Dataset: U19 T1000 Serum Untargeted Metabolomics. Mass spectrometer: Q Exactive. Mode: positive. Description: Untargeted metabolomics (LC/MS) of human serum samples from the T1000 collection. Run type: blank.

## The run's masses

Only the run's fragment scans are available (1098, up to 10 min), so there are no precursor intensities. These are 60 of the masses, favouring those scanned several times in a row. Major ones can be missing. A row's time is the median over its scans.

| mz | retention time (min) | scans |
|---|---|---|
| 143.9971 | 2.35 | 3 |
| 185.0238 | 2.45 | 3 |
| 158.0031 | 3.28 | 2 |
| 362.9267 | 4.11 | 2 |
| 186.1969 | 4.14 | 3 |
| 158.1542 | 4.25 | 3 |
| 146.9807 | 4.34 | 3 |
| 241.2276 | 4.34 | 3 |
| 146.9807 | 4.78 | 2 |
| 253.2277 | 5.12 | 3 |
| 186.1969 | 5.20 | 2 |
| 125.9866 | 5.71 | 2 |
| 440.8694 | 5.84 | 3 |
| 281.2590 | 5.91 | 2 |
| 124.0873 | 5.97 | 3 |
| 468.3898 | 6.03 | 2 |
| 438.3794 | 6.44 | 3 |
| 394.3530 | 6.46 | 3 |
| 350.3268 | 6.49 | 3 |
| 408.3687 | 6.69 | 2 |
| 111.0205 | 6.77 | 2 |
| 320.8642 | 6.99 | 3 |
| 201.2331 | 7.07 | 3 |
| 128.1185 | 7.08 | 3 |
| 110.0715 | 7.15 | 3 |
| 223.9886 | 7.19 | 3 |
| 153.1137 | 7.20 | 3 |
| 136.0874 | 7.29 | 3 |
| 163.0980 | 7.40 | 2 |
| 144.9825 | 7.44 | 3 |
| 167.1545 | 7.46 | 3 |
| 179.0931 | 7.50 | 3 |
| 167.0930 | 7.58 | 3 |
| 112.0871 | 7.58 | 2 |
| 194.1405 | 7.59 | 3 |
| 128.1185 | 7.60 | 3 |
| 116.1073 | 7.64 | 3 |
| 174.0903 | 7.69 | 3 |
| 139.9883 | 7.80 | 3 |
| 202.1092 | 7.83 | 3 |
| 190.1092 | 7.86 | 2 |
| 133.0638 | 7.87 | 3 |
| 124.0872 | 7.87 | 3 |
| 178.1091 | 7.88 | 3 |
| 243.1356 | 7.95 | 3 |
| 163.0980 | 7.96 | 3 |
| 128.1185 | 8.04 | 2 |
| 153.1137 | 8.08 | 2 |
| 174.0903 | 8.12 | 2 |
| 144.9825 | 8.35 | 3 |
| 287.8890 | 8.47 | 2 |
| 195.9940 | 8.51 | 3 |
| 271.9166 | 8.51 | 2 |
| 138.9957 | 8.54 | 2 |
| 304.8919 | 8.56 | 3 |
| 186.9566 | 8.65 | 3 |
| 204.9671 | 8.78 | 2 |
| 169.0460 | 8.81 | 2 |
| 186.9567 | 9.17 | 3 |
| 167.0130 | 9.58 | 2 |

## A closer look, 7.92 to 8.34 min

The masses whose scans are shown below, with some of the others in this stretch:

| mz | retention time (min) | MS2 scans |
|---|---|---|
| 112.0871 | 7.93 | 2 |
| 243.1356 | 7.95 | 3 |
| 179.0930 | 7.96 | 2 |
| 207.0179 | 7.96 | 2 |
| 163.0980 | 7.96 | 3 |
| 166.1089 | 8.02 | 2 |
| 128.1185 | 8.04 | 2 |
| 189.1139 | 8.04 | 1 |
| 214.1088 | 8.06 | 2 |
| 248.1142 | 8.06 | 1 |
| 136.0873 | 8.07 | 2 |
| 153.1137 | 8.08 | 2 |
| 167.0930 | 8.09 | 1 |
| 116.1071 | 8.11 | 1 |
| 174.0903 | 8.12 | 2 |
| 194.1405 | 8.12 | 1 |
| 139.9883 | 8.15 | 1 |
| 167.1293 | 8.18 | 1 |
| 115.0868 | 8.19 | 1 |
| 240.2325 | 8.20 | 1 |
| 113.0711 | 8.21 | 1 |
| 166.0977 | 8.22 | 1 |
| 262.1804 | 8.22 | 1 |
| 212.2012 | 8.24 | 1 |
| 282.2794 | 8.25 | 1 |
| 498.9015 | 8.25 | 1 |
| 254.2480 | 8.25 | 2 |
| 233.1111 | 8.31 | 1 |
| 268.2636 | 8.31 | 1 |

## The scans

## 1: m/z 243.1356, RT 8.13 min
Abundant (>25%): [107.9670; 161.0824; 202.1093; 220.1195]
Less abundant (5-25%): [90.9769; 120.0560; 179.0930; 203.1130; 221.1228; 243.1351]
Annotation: Composition C12H15N6+; not identified further. This ion alone may not settle the call. Confidence 0.97.
Peak assignments:
  243.1351: C12H15N6+ precursor
  202.1093: C10H12N5+ (loss of C2H3N)
  161.0824: C8H9N4+ (loss of C4H6N2)
  120.0560: C6H6N3+

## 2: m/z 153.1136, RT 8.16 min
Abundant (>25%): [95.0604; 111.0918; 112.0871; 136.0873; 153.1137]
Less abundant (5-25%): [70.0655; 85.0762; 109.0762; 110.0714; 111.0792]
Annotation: Composition C7H13N4+; not identified further. Confidence 1.00.
Peak assignments:
  153.1137: C7H13N4+ precursor
  136.0873: C7H10N3+ (loss of NH3)
  112.0871: C5H10N3+ (loss of C2H3N)
  111.0918: C6H11N2+ (loss of CH2N2)
  110.0714: C5H8N3+ (loss of C2H5N)
  109.0762: C6H9N2+ (loss of CH4N2)
  95.0604: C5H7N2+ (loss of C2H6N2)
  85.0762: C4H9N2+ (loss of C3H4N2)
  70.0655: C4H8N+ (loss of C3H5N3)

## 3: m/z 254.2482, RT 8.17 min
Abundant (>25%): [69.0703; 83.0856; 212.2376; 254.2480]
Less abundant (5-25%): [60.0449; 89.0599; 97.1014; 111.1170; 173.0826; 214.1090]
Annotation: Composition C16H32NO+; not identified further. Confidence 1.00.
Chance of each structure:
  N-(3-hydroxytetradecan-2-yl)acetamide, CCCCCCCCCCCC(O)C(C)NC(C)=O as [M+H-H2O]+: 0.18
  N-[(Z)-tetradec-9-enyl]acetamide, CCCCC=CCCCCCCCCNC(C)=O as [M+H]+: 0.14
  none of these: 0.68
Peak assignments:
  254.2480: C16H32NO+ precursor
  212.2376: C14H30N+ (loss of C2H2O)
  111.1170: C8H15+
  97.1014: C7H13+
  83.0856: C6H11+
  69.0703: C5H9+
  60.0449: C2H6NO+

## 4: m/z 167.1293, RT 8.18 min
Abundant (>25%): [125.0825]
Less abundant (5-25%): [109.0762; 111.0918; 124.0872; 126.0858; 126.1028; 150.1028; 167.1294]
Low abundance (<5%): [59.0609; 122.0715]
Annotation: Composition C8H15N4+; not identified further. Confidence 1.00.
Peak assignments:
  167.1294: C8H15N4+ precursor
  150.1028: C8H12N3+ (loss of NH3)
  126.1028: C6H12N3+ (loss of C2H3N)
  125.0825: C5H9N4+ (loss of C3H6)
  124.0872: C6H10N3+ (loss of C2H5N)
  111.0918: C6H11N2+ (loss of C2H4N2)
  109.0762: C6H9N2+ (loss of C2H6N2)
  59.0609: C2H7N2+

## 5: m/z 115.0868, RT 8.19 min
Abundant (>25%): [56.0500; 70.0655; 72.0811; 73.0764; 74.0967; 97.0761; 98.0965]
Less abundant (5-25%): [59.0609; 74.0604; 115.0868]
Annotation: Likely formula C5H10N2O ([M+H]+, ion C5H11N2O+). Confidence 0.90.
Peak assignments:
  115.0868: C5H11N2O+ precursor
  97.0761: C5H9N2+ (loss of H2O)
  74.0604: C3H8NO+ (loss of C2H3N)
  73.0764: C3H9N2+ (loss of C2H2O)
  72.0811: C4H10N+ (loss of HNCO)
  70.0655: C4H8N+ (loss of CH3NO)
  59.0609: C2H7N2+ (loss of C3H4O)
  56.0500: C3H6N+ (loss of C2H5NO)

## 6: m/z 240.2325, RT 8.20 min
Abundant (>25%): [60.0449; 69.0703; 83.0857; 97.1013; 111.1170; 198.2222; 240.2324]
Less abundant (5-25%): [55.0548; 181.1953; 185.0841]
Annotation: Composition C15H30NO+; not identified further. Confidence 1.00.
Peak assignments:
  240.2324: C15H30NO+ precursor
  198.2222: C13H28N+ (loss of C2H2O)
  181.1953: C13H25+ (loss of C2H5NO)
  111.1170: C8H15+
  97.1013: C7H13+
  83.0857: C6H11+
  69.0703: C5H9+
  60.0449: C2H6NO+
  55.0548: C4H7+

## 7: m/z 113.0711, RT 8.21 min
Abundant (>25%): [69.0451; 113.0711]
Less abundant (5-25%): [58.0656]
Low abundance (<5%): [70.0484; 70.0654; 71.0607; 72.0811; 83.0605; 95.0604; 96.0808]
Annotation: Composition C5H9N2O+; not identified further. Confidence 1.00.
Peak assignments:
  113.0711: C5H9N2O+ precursor
  83.0605: C4H7N2+ (loss of CH2O)
  71.0607: C3H7N2+ (loss of C2H2O)
  70.0654: C4H8N+ (loss of HNCO)
  69.0451: C3H5N2+ (loss of C2H4O)
  58.0656: C3H8N+ (loss of C2HNO)

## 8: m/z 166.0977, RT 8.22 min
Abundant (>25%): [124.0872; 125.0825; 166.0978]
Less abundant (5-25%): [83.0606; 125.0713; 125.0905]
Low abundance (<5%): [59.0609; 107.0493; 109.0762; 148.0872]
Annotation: Likely formula C8H11N3O ([M+H]+, ion C8H12N3O+). Confidence 0.90.
Chance of each structure for C8H11N3O [M+H]+:
  N-(2,5-dimethylpyrimidin-4-yl)acetamide, CC(=O)Nc1nc(C)ncc1C (in silico): 0.09
  CC(=O)Nc1cnc(C)nc1C (in silico): 0.04
  CC(=O)Nc1nc(C)cnc1C (in silico): 0.04
  none of these: 0.83
Peak assignments:
  166.0978: C8H12N3O+ precursor
  148.0872: C8H10N3+ (loss of H2O)
  125.0713: C6H9N2O+ (loss of C2H3N)
  124.0872: C6H10N3+ (loss of C2H2O)
  83.0606: C4H7N2+ (loss of C4H5NO)
  59.0609: C2H7N2+

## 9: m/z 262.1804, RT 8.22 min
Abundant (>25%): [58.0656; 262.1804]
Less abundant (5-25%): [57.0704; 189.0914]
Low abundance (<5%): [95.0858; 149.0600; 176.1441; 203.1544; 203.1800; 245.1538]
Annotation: Composition C16H24NO2+; not identified further. Confidence 1.00.
Peak assignments:
  262.1804: C16H24NO2+ precursor
  245.1538: C16H21O2+ (loss of NH3)
  203.1800: C15H23+ (loss of CHNO2)
  189.0914: C12H13O2+ (loss of C4H11N)
  176.1441: C12H18N+ (loss of C4H6O2)
  149.0600: C9H9O2+
  95.0858: C7H11+
  58.0656: C3H8N+
  57.0704: C4H9+

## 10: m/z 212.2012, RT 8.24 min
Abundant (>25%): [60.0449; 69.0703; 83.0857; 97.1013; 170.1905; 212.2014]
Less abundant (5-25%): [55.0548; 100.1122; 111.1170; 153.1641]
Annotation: Composition C13H26NO+; not identified further. Confidence 1.00.
Peak assignments:
  212.2014: C13H26NO+ precursor
  170.1905: C11H24N+ (loss of C2H2O)
  153.1641: C11H21+ (loss of C2H5NO)
  111.1170: C8H15+
  100.1122: C6H14N+
  97.1013: C7H13+
  83.0857: C6H11+
  69.0703: C5H9+
  60.0449: C2H6NO+
  55.0548: C4H7+

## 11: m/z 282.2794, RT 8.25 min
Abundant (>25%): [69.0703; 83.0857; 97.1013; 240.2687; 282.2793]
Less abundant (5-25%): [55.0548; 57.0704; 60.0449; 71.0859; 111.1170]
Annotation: Composition C18H36NO+; not identified further. Confidence 1.00.
Chance of each structure:
  N-[(E)-hexadec-2-enyl]acetamide, CCCCCCCCCCCCCC=CCNC(C)=O as [M+H]+: 0.44
  N-[(2S,3R)-3-hydroxyhexadecan-2-yl]acetamide, CCCCCCCCCCCCCC(O)C(C)NC(C)=O as [M+H-H2O]+: 0.08
  none of these: 0.48
Peak assignments:
  282.2793: C18H36NO+ precursor
  240.2687: C16H34N+ (loss of C2H2O)
  111.1170: C8H15+
  97.1013: C7H13+
  83.0857: C6H11+
  71.0859: C5H11+
  69.0703: C5H9+
  60.0449: C2H6NO+
  57.0704: C4H9+
  55.0548: C4H7+

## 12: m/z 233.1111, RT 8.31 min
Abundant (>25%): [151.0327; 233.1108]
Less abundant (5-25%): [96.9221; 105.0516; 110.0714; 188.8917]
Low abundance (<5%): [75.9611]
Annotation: Likely formula C13H16N2S ([M+H]+, ion C13H17N2S+). Confidence 0.92.
Chance of each structure for C13H16N2S [M+H]+:
  Rezatomidine, Cc1cccc(C(C)c2c[nH]c(=S)[nH]2)c1C: 0.11
  N-Cyclohexyl-1,3-benzothiazol-2-amine, c1ccc2sc(NC3CCCCC3)nc2c1: 0.04
  none of these: 0.85
Peak assignments:
  233.1108: C13H17N2S+ precursor
  151.0327: C7H7N2S+ (loss of C6H10)

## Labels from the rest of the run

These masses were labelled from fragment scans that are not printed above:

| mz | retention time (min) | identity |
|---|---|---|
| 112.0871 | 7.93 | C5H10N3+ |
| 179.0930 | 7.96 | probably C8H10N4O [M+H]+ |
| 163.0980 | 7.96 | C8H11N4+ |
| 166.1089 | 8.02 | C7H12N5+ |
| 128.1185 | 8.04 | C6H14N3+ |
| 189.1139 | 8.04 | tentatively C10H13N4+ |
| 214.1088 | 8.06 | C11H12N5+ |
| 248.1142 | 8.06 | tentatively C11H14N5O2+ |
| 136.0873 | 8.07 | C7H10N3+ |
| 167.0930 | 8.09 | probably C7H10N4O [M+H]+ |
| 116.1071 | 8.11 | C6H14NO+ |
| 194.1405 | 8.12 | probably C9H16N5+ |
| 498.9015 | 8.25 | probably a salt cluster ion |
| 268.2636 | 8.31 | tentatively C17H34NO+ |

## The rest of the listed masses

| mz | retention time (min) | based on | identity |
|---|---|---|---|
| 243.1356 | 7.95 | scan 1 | probably C12H15N6+ |
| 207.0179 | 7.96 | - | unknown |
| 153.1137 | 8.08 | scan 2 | C7H13N4+ |
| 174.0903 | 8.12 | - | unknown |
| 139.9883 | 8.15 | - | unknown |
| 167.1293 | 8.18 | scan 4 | C8H15N4+ |
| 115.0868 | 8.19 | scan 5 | probably C5H10N2O [M+H]+ |
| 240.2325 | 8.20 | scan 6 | C15H30NO+ |
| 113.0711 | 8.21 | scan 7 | C5H9N2O+ |
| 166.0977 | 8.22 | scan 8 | probably C8H11N3O [M+H]+ |
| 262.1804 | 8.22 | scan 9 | C16H24NO2+ |
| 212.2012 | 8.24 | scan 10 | C13H26NO+ |
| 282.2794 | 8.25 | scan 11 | C18H36NO+ |
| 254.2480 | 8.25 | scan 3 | C16H32NO+ |
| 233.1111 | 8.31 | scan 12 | probably C13H16N2S [M+H]+ |